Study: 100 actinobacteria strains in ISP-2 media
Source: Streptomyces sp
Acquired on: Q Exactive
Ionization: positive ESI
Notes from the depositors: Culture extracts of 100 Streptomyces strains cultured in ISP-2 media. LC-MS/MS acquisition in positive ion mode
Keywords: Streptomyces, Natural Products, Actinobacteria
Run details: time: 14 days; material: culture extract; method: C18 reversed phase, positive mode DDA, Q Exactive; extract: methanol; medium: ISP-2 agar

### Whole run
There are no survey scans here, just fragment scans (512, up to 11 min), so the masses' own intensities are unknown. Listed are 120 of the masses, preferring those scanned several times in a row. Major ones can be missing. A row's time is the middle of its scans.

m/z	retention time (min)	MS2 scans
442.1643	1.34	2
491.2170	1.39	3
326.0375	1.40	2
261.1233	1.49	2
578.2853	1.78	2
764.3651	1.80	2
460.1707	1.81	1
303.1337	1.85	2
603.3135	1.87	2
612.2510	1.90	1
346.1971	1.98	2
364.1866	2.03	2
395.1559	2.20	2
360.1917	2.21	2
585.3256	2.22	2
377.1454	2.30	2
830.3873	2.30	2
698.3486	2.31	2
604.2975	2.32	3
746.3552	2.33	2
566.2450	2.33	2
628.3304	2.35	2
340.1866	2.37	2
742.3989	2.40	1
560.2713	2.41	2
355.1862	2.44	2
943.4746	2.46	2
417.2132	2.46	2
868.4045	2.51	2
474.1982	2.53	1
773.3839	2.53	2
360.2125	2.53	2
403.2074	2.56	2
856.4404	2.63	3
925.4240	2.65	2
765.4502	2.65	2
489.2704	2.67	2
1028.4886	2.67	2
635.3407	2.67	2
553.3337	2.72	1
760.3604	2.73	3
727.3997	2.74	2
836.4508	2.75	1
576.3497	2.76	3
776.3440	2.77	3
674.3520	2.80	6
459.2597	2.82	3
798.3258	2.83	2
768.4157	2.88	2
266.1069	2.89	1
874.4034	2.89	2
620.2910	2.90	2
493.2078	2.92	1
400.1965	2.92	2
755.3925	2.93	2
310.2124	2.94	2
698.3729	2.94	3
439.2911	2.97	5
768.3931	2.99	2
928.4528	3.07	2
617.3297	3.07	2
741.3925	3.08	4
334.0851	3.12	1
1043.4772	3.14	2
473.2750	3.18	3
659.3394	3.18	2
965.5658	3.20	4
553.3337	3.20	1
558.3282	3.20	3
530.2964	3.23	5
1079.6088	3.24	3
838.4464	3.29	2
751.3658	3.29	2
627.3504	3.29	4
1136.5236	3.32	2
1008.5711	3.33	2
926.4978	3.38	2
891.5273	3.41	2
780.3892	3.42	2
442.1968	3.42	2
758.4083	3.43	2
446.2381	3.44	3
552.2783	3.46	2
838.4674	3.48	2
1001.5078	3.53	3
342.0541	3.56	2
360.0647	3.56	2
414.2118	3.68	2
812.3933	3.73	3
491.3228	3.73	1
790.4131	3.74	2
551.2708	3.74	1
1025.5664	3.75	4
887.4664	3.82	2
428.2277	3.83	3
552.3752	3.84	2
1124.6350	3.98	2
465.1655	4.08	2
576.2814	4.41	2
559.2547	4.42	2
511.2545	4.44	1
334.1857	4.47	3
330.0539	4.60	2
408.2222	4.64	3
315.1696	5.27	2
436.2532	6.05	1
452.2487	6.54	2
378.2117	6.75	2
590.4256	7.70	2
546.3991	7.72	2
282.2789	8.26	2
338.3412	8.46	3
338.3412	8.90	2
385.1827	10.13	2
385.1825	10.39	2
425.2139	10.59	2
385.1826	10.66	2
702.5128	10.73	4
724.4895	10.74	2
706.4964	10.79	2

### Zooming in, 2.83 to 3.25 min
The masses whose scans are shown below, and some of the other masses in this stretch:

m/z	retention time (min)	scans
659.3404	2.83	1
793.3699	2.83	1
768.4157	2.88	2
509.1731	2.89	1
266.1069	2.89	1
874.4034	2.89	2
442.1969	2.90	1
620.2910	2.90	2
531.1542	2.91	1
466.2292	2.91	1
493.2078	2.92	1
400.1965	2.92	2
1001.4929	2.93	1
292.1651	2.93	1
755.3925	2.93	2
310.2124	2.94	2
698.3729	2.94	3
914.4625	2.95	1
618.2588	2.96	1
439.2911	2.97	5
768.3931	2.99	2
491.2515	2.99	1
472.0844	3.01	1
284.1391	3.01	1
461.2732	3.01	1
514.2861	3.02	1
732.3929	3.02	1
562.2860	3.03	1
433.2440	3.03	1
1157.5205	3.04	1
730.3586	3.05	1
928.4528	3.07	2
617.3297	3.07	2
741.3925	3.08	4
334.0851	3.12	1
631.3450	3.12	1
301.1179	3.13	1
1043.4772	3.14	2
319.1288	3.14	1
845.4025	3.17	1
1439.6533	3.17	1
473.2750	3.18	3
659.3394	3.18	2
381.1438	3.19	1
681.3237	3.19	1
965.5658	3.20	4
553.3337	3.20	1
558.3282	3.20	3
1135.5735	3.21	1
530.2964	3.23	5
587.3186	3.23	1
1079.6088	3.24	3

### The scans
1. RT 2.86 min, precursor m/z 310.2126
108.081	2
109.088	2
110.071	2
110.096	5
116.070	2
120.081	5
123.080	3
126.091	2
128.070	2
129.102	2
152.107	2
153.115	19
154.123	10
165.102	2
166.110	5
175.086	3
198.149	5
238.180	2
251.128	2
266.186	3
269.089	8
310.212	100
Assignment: Fragments with one fitting formula: 154.123 C9H16NO+, 120.081 C8H10N+, 116.070 C5H10NO2+, 110.096 C7H12N+, 110.071 C5H8N3+, 108.081 C7H10N+. Commonly read as 120.081 (phenylalanine immonium), though other structures fit.

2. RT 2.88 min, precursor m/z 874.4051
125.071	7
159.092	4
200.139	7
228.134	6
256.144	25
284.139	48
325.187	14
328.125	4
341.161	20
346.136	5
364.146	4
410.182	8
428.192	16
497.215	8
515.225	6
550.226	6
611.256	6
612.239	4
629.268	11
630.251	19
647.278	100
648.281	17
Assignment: Ion C38H56N11O13+, likely [M+H]+ of C38H55N11O13; structure open. Confidence 0.82.
Annotated peaks: 125.071 = C6H9N2O+; 200.139 = C9H18N3O2+; 228.134 = C10H18N3O3+; 256.144 = C15H18N3O+; 284.139 = C16H18N3O2+

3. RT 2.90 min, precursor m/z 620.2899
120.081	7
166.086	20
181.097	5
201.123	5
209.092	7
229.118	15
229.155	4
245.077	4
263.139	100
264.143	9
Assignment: Composition C29H42N5O10+; not identified further. Confidence 1.00.
Annotated peaks: 120.081 = C8H10N+; 166.086 = C9H12NO2+; 181.097 = C9H13N2O2+; 201.123 = C9H17N2O3+; 209.092 = C10H13N2O3+; 229.118 = C10H17N2O4+; 229.155 = C11H21N2O3+; 263.139 = C14H19N2O3+

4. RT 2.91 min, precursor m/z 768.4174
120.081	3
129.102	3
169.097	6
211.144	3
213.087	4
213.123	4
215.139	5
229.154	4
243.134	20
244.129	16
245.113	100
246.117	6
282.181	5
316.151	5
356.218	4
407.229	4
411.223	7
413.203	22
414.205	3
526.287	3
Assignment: Tentative composition C35H58N7O12+. Confidence 0.71.
Annotated peaks: 169.097 = C8H13N2O2+; 215.139 = C10H19N2O3+; 243.134 = C11H19N2O4+; 244.129 = C10H18N3O4+; 245.113 = C10H17N2O5+; 282.181 = C14H24N3O3+

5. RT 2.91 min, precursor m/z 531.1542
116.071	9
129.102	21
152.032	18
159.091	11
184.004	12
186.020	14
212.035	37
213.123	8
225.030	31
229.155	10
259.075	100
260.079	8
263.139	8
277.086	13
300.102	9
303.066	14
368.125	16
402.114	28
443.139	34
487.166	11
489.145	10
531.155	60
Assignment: Tentative composition C32H23N2O6+. A better scan would help confirm this. Confidence 0.76.
Annotated peaks: 159.091 = C10H11N2+; 259.075 = C18H11O2+; 277.086 = C18H13O3+; 300.102 = C20H14NO2+; 303.066 = C19H11O4+; 402.114 = C27H16NO3+; 443.139 = C29H19N2O3+; 487.166 = C31H23N2O4+; 489.145 = C30H21N2O5+; 531.155 = C32H23N2O6+ (precursor)

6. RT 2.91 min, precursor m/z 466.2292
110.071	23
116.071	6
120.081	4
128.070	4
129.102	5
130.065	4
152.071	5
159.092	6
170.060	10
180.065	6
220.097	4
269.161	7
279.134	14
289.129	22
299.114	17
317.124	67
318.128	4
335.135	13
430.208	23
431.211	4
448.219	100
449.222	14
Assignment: Neutral losses: H2O to 448.219, 2 H2O to 430.208. Tentative formulas, best first: C21H32N5O7+ 0.56. The first would be C21H31N5O7 as [M+H]+. Under C21H32N5O7+: peaks explained: 448.219 C21H30N5O6+, 430.208 C21H28N5O5+, 335.135 C15H19N4O5+, 317.124 C15H17N4O4+, 299.114 C14H19O7+, 279.134 C14H19N2O4+, 220.097 C12H14NO3+, 180.065 C9H10NO3+, 170.060 C11H8NO+, 159.092 C10H11N2+, 152.071 C8H10NO2+, 130.065 C9H8N+, 129.102 C6H13N2O+, 128.070 C6H10NO2+, 116.071 C5H10NO2+, 110.071 C5H8N3+.

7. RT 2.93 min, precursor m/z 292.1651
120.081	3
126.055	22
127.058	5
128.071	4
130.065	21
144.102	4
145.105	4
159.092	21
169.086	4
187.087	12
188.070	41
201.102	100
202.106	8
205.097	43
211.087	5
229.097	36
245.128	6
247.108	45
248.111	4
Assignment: Ion C15H22N3O3+, likely [M+NH4]+ of C15H18N2O3; structure open. Confidence 0.98.
Annotated peaks: 126.055 = C6H8NO2+; 130.065 = C9H8N+; 144.102 = C7H14NO2+; 159.092 = C10H11N2+; 187.087 = C11H11N2O+; 188.070 = C11H10NO2+; 201.102 = C12H13N2O+; 205.097 = C11H13N2O2+; 211.087 = C13H11N2O+; 229.097 = C13H13N2O2+; 245.128 = C14H17N2O2+; 247.108 = C13H15N2O3+

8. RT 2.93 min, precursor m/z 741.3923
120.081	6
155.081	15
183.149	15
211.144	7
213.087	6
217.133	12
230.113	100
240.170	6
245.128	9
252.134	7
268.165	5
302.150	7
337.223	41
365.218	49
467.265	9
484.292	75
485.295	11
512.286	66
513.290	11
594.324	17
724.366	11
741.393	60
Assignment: [M+H]+ of C36H52N8O9; a weak lead is CCC(C)C(NC(=O)C1CCCN1C(=O)CNC(=O)C1CCCN1C(=O)C(N)Cc1ccccc1)C(=O)N1CCCC1C(=O)NC(CC(N)=O)C(=O)O or something close to it. Confidence 0.55.
Annotated peaks: 120.081 = C8H10N+; 155.081 = C7H11N2O2+; 183.149 = C10H19N2O+; 211.144 = C11H19N2O2+; 213.087 = C9H13N2O4+; 217.133 = C13H17N2O+; 230.113 = C9H16N3O4+; 240.170 = C12H22N3O2+; 245.128 = C14H17N2O2+; 252.134 = C12H18N3O3+; 268.165 = C13H22N3O3+; 302.150 = C16H20N3O3+; 594.324 = C27H44N7O8+; 724.366 = C36H50N7O9+; 741.393 = C36H53N8O9+ (precursor)

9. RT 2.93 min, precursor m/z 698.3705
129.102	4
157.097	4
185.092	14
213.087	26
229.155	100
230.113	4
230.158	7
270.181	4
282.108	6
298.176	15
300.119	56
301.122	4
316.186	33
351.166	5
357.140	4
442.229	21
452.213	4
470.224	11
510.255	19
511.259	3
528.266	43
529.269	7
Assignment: Tentative composition C31H52N7O11+. Confidence 0.59.
Annotated peaks: 157.097 = C7H13N2O2+; 185.092 = C8H13N2O3+; 213.087 = C9H13N2O4+; 229.155 = C11H21N2O3+; 282.108 = C12H16N3O5+; 470.224 = C20H32N5O8+; 510.255 = C23H36N5O8+; 528.266 = C23H38N5O9+

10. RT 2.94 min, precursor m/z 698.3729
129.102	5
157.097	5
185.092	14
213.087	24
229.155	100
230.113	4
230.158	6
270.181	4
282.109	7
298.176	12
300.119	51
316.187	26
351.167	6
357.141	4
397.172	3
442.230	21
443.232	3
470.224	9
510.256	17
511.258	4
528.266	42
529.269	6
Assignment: Tentative composition C31H52N7O11+. Confidence 0.59.
Annotated peaks: 129.102 = C6H13N2O+; 157.097 = C7H13N2O2+; 185.092 = C8H13N2O3+; 213.087 = C9H13N2O4+; 229.155 = C11H21N2O3+; 470.224 = C20H32N5O8+; 510.256 = C23H36N5O8+; 528.266 = C23H38N5O9+

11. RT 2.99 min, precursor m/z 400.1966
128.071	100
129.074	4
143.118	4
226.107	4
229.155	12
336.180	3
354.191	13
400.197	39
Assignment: Tentative composition C19H30NO8+. This ion alone may not settle the call. Confidence 0.65.
Annotated peaks: 128.071 = C6H10NO2+; 226.107 = C11H16NO4+; 354.191 = C18H28NO6+; 400.197 = C19H30NO8+ (precursor)

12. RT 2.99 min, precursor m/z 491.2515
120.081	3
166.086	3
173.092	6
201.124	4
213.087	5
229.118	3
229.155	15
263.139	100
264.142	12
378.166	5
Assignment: [M+H]+ of C24H34N4O7; a weak lead is CCC(C)C(NC(=O)C(N)CC(=O)O)C(=O)N1CCCC1C(=O)NC(Cc1ccccc1)C(=O)O or something close to it. Confidence 0.52.
Structure candidates for C24H34N4O7 [M+H]+, most likely first: CCC(C)C(NC(=O)C(N)CC(=O)O)C(=O)N1CCCC1C(=O)NC(Cc1ccccc1)C(=O)O 22%; CC(C)C(NC(=O)C(N)CCC(=O)O)C(=O)N1CCCC1C(=O)NC(Cc1ccccc1)C(=O)O (in silico) 4%; CC(C)CC(NC(=O)C(N)CC(=O)O)C(=O)N1CCCC1C(=O)NC(Cc1ccccc1)C(=O)O (in silico) 4%; not listed 70%
Annotated peaks: 173.092 = C7H13N2O3+; 213.087 = C9H13N2O4+; 229.155 = C11H21N2O3+; 263.139 = C14H19N2O3+; 378.166 = C18H24N3O6+

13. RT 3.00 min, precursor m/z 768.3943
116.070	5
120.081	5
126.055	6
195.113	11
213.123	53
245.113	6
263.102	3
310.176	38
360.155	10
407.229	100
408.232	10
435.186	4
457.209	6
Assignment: Ion C38H54N7O10+, likely [M+H]+ of C38H53N7O10; structure open. Confidence 0.75.
Annotated peaks: 116.070 = C5H10NO2+; 120.081 = C8H10N+; 126.055 = C6H8NO2+; 195.113 = C10H15N2O2+; 213.123 = C10H17N2O3+

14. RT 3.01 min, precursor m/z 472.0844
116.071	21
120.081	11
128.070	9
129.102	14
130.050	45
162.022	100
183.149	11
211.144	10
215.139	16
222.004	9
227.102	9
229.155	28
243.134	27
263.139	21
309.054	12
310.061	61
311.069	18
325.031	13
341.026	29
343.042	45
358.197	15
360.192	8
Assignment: Neutral losses: C5H7NO3 to 343.042. Fragments with one fitting formula: 130.050 C5H8NO3+, 120.081 C8H10N+, 116.071 C5H10NO2+. Tentative formulas, best first: C18H22N3O8S2+ 0.13.

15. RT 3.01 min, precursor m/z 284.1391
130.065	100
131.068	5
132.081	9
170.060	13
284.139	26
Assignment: [M+H]+, C16H17N3O2, O=C1NC(Cc2c[nH]c3ccccc23)C(=O)N2CCCC12, cyclo(L-Trp-L-Pro) [level 2] Isomers are not excluded.
Annotated peaks: 130.065 = C9H8N+ indolylmethyl (quinolinium); 132.081 = C9H10N+; 170.060 = C11H8NO+; 284.139 = C16H18N3O2+ (precursor)

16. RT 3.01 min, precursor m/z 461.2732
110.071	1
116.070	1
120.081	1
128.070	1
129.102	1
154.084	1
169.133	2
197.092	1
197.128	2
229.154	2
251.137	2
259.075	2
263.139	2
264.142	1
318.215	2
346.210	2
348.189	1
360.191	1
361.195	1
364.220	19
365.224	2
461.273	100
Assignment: Ion C22H38N4NaO5+, likely [M+Na]+ of C22H38N4O5; structure open. Confidence 0.99.
Annotated peaks: 116.070 = C5H10NO2+; 120.081 = C8H10N+; 129.102 = C6H13N2O+; 169.133 = C9H17N2O+; 197.092 = C9H13N2O3+; 197.128 = C10H17N2O2+; 229.154 = C11H21N2O3+; 251.137 = C11H20N2NaO3+; 263.139 = C14H19N2O3+; 318.215 = C16H29N3NaO2+; 346.210 = C17H29N3NaO3+; 348.189 = C16H27N3NaO4+; 364.220 = C17H31N3NaO4+; 461.273 = C22H38N4NaO5+ (precursor)

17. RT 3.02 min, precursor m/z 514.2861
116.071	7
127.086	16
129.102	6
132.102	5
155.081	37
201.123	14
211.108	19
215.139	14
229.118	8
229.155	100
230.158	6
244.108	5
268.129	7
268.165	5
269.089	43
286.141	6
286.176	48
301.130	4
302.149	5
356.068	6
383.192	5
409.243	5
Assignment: Ion C23H40N5O8+, likely [M+H]+ of C23H39N5O8; structure open. Confidence 0.93. Likely class: Polypeptides.
Annotated peaks: 116.071 = C5H10NO2+; 127.086 = C6H11N2O+; 129.102 = C6H13N2O+; 132.102 = C6H14NO2+; 155.081 = C7H11N2O2+; 201.123 = C9H17N2O3+; 211.108 = C10H15N2O3+; 215.139 = C10H19N2O3+; 229.118 = C10H17N2O4+; 229.155 = C11H21N2O3+; 244.108 = C13H14N3O2+; 268.129 = C12H18N3O4+; 268.165 = C13H22N3O3+; 286.176 = C13H24N3O4+; 301.130 = C14H21O7+; 383.192 = C17H27N4O6+; 409.243 = C20H33N4O5+

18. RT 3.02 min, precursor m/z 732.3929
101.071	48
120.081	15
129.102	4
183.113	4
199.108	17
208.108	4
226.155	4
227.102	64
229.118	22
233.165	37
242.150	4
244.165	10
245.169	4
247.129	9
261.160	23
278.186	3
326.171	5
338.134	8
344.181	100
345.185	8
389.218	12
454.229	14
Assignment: Ion C35H54N7O10+, likely [M+H]+ of C35H53N7O10; structure open. Confidence 0.93.
Annotated peaks: 101.071 = C4H9N2O+; 120.081 = C8H10N+; 129.102 = C6H13N2O+; 199.108 = C9H15N2O3+; 226.155 = C11H20N3O2+; 227.102 = C10H15N2O4+; 229.118 = C10H17N2O4+; 233.165 = C14H21N2O+; 242.150 = C11H20N3O3+; 244.165 = C11H22N3O3+; 247.129 = C10H19N2O5+; 261.160 = C15H21N2O2+; 454.229 = C20H32N5O7+

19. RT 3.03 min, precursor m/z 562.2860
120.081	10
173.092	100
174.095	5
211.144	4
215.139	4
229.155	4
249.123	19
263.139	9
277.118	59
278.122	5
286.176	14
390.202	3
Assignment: Ion C27H40N5O8+, likely [M+H]+ of C27H39N5O8; structure open. Confidence 0.99.
Annotated peaks: 120.081 = C8H10N+; 173.092 = C7H13N2O3+; 211.144 = C11H19N2O2+; 229.155 = C11H21N2O3+; 249.123 = C13H17N2O3+; 263.139 = C14H19N2O3+; 277.118 = C14H17N2O4+; 286.176 = C13H24N3O4+

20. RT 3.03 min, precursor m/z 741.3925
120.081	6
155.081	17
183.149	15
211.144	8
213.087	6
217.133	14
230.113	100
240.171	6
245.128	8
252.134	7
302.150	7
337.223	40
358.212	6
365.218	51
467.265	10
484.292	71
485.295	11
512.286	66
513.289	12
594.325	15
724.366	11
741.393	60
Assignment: [M+H]+ of C36H52N8O9; a weak lead is CCC(C)C(NC(=O)C1CCCN1C(=O)CNC(=O)C1CCCN1C(=O)C(N)Cc1ccccc1)C(=O)N1CCCC1C(=O)NC(CC(N)=O)C(=O)O or something close to it. Confidence 0.55.
Annotated peaks: 120.081 = C8H10N+; 155.081 = C7H11N2O2+; 183.149 = C10H19N2O+; 211.144 = C11H19N2O2+; 213.087 = C9H13N2O4+; 217.133 = C13H17N2O+; 230.113 = C9H16N3O4+; 240.171 = C12H22N3O2+; 245.128 = C14H17N2O2+; 252.134 = C12H18N3O3+; 302.150 = C16H20N3O3+; 358.212 = C20H28N3O3+; 594.325 = C27H44N7O8+; 724.366 = C36H50N7O9+; 741.393 = C36H53N8O9+ (precursor)

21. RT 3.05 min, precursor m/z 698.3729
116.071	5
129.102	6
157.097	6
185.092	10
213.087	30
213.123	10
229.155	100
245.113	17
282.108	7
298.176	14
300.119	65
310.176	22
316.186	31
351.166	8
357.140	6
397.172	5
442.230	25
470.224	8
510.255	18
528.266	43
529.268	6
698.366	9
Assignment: Tentative composition C31H52N7O11+. Confidence 0.59.
Annotated peaks: 116.071 = C5H10NO2+; 129.102 = C6H13N2O+; 157.097 = C7H13N2O2+; 185.092 = C8H13N2O3+; 213.087 = C9H13N2O4+; 213.123 = C10H17N2O3+; 229.155 = C11H21N2O3+; 245.113 = C10H17N2O5+; 282.108 = C12H16N3O5+; 470.224 = C20H32N5O8+; 510.255 = C23H36N5O8+; 528.266 = C23H38N5O9+; 698.366 = C31H52N7O11+ (precursor)

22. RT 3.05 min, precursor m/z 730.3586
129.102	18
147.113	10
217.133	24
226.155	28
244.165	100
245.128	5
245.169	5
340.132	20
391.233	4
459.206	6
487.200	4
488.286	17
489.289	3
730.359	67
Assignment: Ion C35H52N7O8S+, likely [M+H]+ of C35H51N7O8S; structure open. Confidence 0.96.
Structure candidates for C35H51N7O8S [M+H]+, most likely first: CSCCC(NC(=O)C1CCC(=O)N1)C(=O)N1CCCC1C(=O)NC(Cc1ccccc1)C(=O)N1CCCC1C(=O)NC(CCCCN)C(=O)O (in silico) 23%; not listed 77%
Annotated peaks: 129.102 = C6H13N2O+; 147.113 = C6H15N2O2+; 217.133 = C13H17N2O+; 226.155 = C11H20N3O2+; 244.165 = C11H22N3O3+; 245.128 = C14H17N2O2+; 487.200 = C24H31N4O5S+; 730.359 = C35H52N7O8S+ (precursor)

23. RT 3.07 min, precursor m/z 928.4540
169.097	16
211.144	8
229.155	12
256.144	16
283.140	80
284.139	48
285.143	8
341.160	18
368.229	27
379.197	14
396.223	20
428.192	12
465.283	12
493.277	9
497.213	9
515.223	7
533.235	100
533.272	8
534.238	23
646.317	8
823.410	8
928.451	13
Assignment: Tentative composition C42H62N11O13+. Confidence 0.59.
Annotated peaks: 169.097 = C8H13N2O2+; 211.144 = C11H19N2O2+; 229.155 = C11H21N2O3+; 256.144 = C15H18N3O+; 284.139 = C16H18N3O2+; 823.410 = C39H55N10O10+; 928.451 = C42H62N11O13+ (precursor)

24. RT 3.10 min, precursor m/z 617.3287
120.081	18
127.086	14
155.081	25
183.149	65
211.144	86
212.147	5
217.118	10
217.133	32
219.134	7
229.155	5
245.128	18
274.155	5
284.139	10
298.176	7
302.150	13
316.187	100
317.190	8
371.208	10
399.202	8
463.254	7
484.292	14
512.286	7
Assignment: Ion C30H45N6O8+, likely [M+H]+ of C30H44N6O8; structure open. Confidence 0.95.
Structure candidates for C30H44N6O8 [M+H]+, most likely first: CC(C)CC(NC(=O)C1CCCN1C(=O)C(Cc1ccccc1)NC(=O)C1CCCN1C(=O)CN)C(=O)NC(CO)C(=O)O (in silico) 8%; CCC(C)C(NC(=O)C1CCCN1C(=O)C(Cc1ccccc1)NC(=O)C1CCCN1C(=O)CN)C(=O)NC(CO)C(=O)O (in silico) 8%; not listed 84%
Annotated peaks: 120.081 = C8H10N+; 127.086 = C6H11N2O+; 155.081 = C7H11N2O2+; 183.149 = C10H19N2O+; 211.144 = C11H19N2O2+; 217.118 = C9H17N2O4+; 217.133 = C13H17N2O+; 219.134 = C9H19N2O4+; 229.155 = C11H21N2O3+; 245.128 = C14H17N2O2+; 274.155 = C15H20N3O2+; 284.139 = C16H18N3O2+; 298.176 = C14H24N3O4+; 302.150 = C16H20N3O3+; 316.187 = C14H26N3O5+; 463.254 = C23H35N4O6+; 512.286 = C27H38N5O5+

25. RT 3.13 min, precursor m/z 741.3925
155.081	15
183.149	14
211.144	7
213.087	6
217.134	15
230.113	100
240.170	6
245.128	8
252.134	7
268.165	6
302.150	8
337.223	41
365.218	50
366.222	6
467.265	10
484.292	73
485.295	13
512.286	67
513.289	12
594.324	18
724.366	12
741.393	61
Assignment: [M+H]+ of C36H52N8O9; a weak lead is CCC(C)C(NC(=O)C1CCCN1C(=O)CNC(=O)C1CCCN1C(=O)C(N)Cc1ccccc1)C(=O)N1CCCC1C(=O)NC(CC(N)=O)C(=O)O or something close to it. Confidence 0.55.
Annotated peaks: 155.081 = C7H11N2O2+; 183.149 = C10H19N2O+; 211.144 = C11H19N2O2+; 213.087 = C9H13N2O4+; 217.134 = C13H17N2O+; 230.113 = C9H16N3O4+; 240.170 = C12H22N3O2+; 245.128 = C14H17N2O2+; 252.134 = C12H18N3O3+; 268.165 = C13H22N3O3+; 302.150 = C16H20N3O3+; 594.324 = C27H44N7O8+; 724.366 = C36H50N7O9+; 741.393 = C36H53N8O9+ (precursor)

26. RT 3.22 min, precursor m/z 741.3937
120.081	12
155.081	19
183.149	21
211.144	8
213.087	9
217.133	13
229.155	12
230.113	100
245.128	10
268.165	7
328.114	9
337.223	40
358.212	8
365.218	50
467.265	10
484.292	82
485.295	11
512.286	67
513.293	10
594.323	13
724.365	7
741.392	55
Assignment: [M+H]+ of C36H52N8O9; a weak lead is CCC(C)C(NC(=O)C1CCCN1C(=O)CNC(=O)C1CCCN1C(=O)C(N)Cc1ccccc1)C(=O)N1CCCC1C(=O)NC(CC(N)=O)C(=O)O or something close to it. Confidence 0.54.
Annotated peaks: 120.081 = C8H10N+; 155.081 = C7H11N2O2+; 183.149 = C10H19N2O+; 211.144 = C11H19N2O2+; 213.087 = C9H13N2O4+; 217.133 = C13H17N2O+; 229.155 = C11H21N2O3+; 230.113 = C9H16N3O4+; 245.128 = C14H17N2O2+; 268.165 = C13H22N3O3+; 358.212 = C20H28N3O3+; 594.323 = C27H44N7O8+; 724.365 = C36H50N7O9+; 741.392 = C36H53N8O9+ (precursor)

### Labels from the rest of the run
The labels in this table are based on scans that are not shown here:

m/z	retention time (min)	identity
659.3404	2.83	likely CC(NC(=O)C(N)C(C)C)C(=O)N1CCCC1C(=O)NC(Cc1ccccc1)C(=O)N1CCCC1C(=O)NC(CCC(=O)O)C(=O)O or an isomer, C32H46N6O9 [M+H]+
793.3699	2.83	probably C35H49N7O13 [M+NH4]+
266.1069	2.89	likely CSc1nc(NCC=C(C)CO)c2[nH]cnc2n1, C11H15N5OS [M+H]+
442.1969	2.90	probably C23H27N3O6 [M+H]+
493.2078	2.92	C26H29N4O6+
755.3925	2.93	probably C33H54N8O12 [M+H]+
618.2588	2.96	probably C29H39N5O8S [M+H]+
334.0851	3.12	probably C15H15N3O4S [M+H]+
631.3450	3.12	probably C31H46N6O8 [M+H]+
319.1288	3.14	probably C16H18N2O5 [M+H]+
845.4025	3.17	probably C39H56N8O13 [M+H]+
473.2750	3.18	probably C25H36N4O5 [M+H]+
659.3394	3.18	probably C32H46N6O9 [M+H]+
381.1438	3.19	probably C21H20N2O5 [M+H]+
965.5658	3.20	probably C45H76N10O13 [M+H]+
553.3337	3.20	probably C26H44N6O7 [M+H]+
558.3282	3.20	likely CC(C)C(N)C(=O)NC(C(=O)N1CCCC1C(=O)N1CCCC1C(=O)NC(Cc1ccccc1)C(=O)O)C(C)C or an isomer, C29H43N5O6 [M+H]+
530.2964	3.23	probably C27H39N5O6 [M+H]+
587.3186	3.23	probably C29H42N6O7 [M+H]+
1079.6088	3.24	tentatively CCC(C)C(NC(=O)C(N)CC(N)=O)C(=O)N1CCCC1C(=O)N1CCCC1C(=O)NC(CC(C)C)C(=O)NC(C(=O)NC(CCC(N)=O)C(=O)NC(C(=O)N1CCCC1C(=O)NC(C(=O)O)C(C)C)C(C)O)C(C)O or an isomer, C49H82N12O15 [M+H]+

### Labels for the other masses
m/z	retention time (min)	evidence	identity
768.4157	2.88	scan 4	tentatively C35H58N7O12+
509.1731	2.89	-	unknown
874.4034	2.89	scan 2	probably C38H55N11O13 [M+H]+
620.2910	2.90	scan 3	C29H42N5O10+
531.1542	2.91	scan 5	tentatively C32H23N2O6+
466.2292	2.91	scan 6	unknown
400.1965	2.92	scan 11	tentatively C19H30NO8+
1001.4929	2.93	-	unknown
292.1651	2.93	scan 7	probably C15H18N2O3 [M+NH4]+
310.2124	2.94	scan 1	unknown
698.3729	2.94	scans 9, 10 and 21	tentatively C31H52N7O11+
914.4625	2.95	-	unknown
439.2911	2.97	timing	probably [M+H]+ of the molecule that gives 461.2732 (C22H38N4O5)
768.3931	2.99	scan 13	probably C38H53N7O10 [M+H]+
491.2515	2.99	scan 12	tentatively CCC(C)C(NC(=O)C(N)CC(=O)O)C(=O)N1CCCC1C(=O)NC(Cc1ccccc1)C(=O)O or an isomer, C24H34N4O7 [M+H]+
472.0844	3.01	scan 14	unknown
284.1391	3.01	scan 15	putatively cyclo(L-Trp-L-Pro), C16H17N3O2 [M+H]+
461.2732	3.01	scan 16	probably C22H38N4O5 [M+Na]+
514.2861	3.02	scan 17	probably C23H39N5O8 [M+H]+
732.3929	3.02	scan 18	probably C35H53N7O10 [M+H]+
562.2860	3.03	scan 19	probably C27H39N5O8 [M+H]+
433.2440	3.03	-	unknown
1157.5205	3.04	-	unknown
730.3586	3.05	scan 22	probably C35H51N7O8S [M+H]+
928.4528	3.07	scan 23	tentatively C42H62N11O13+
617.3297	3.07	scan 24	probably C30H44N6O8 [M+H]+
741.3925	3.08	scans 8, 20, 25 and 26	tentatively CCC(C)C(NC(=O)C1CCCN1C(=O)CNC(=O)C1CCCN1C(=O)C(N)Cc1ccccc1)C(=O)N1CCCC1C(=O)NC(CC(N)=O)C(=O)O or an isomer, C36H52N8O9 [M+H]+
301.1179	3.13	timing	probably [M+H-H2O]+ of the molecule that gives 319.1288 (C16H18N2O5)
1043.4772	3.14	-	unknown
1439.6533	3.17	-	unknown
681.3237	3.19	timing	probably [M+Na]+ of the molecule that gives 659.3394 (C32H46N6O9)
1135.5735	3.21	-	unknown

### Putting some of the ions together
- At 3.01 min, 2 masses probably come from one molecule, C22H38N4O5: 461.2732 [M+Na]+ and 439.2911 [M+H]+.
- At 3.14 min, 2 masses probably come from one molecule, C16H18N2O5: 319.1288 [M+H]+ and 301.1179 [M+H-H2O]+.
- At 3.18 min, 2 masses probably come from one molecule, C32H46N6O9: 659.3394 [M+H]+ and 681.3237 [M+Na]+.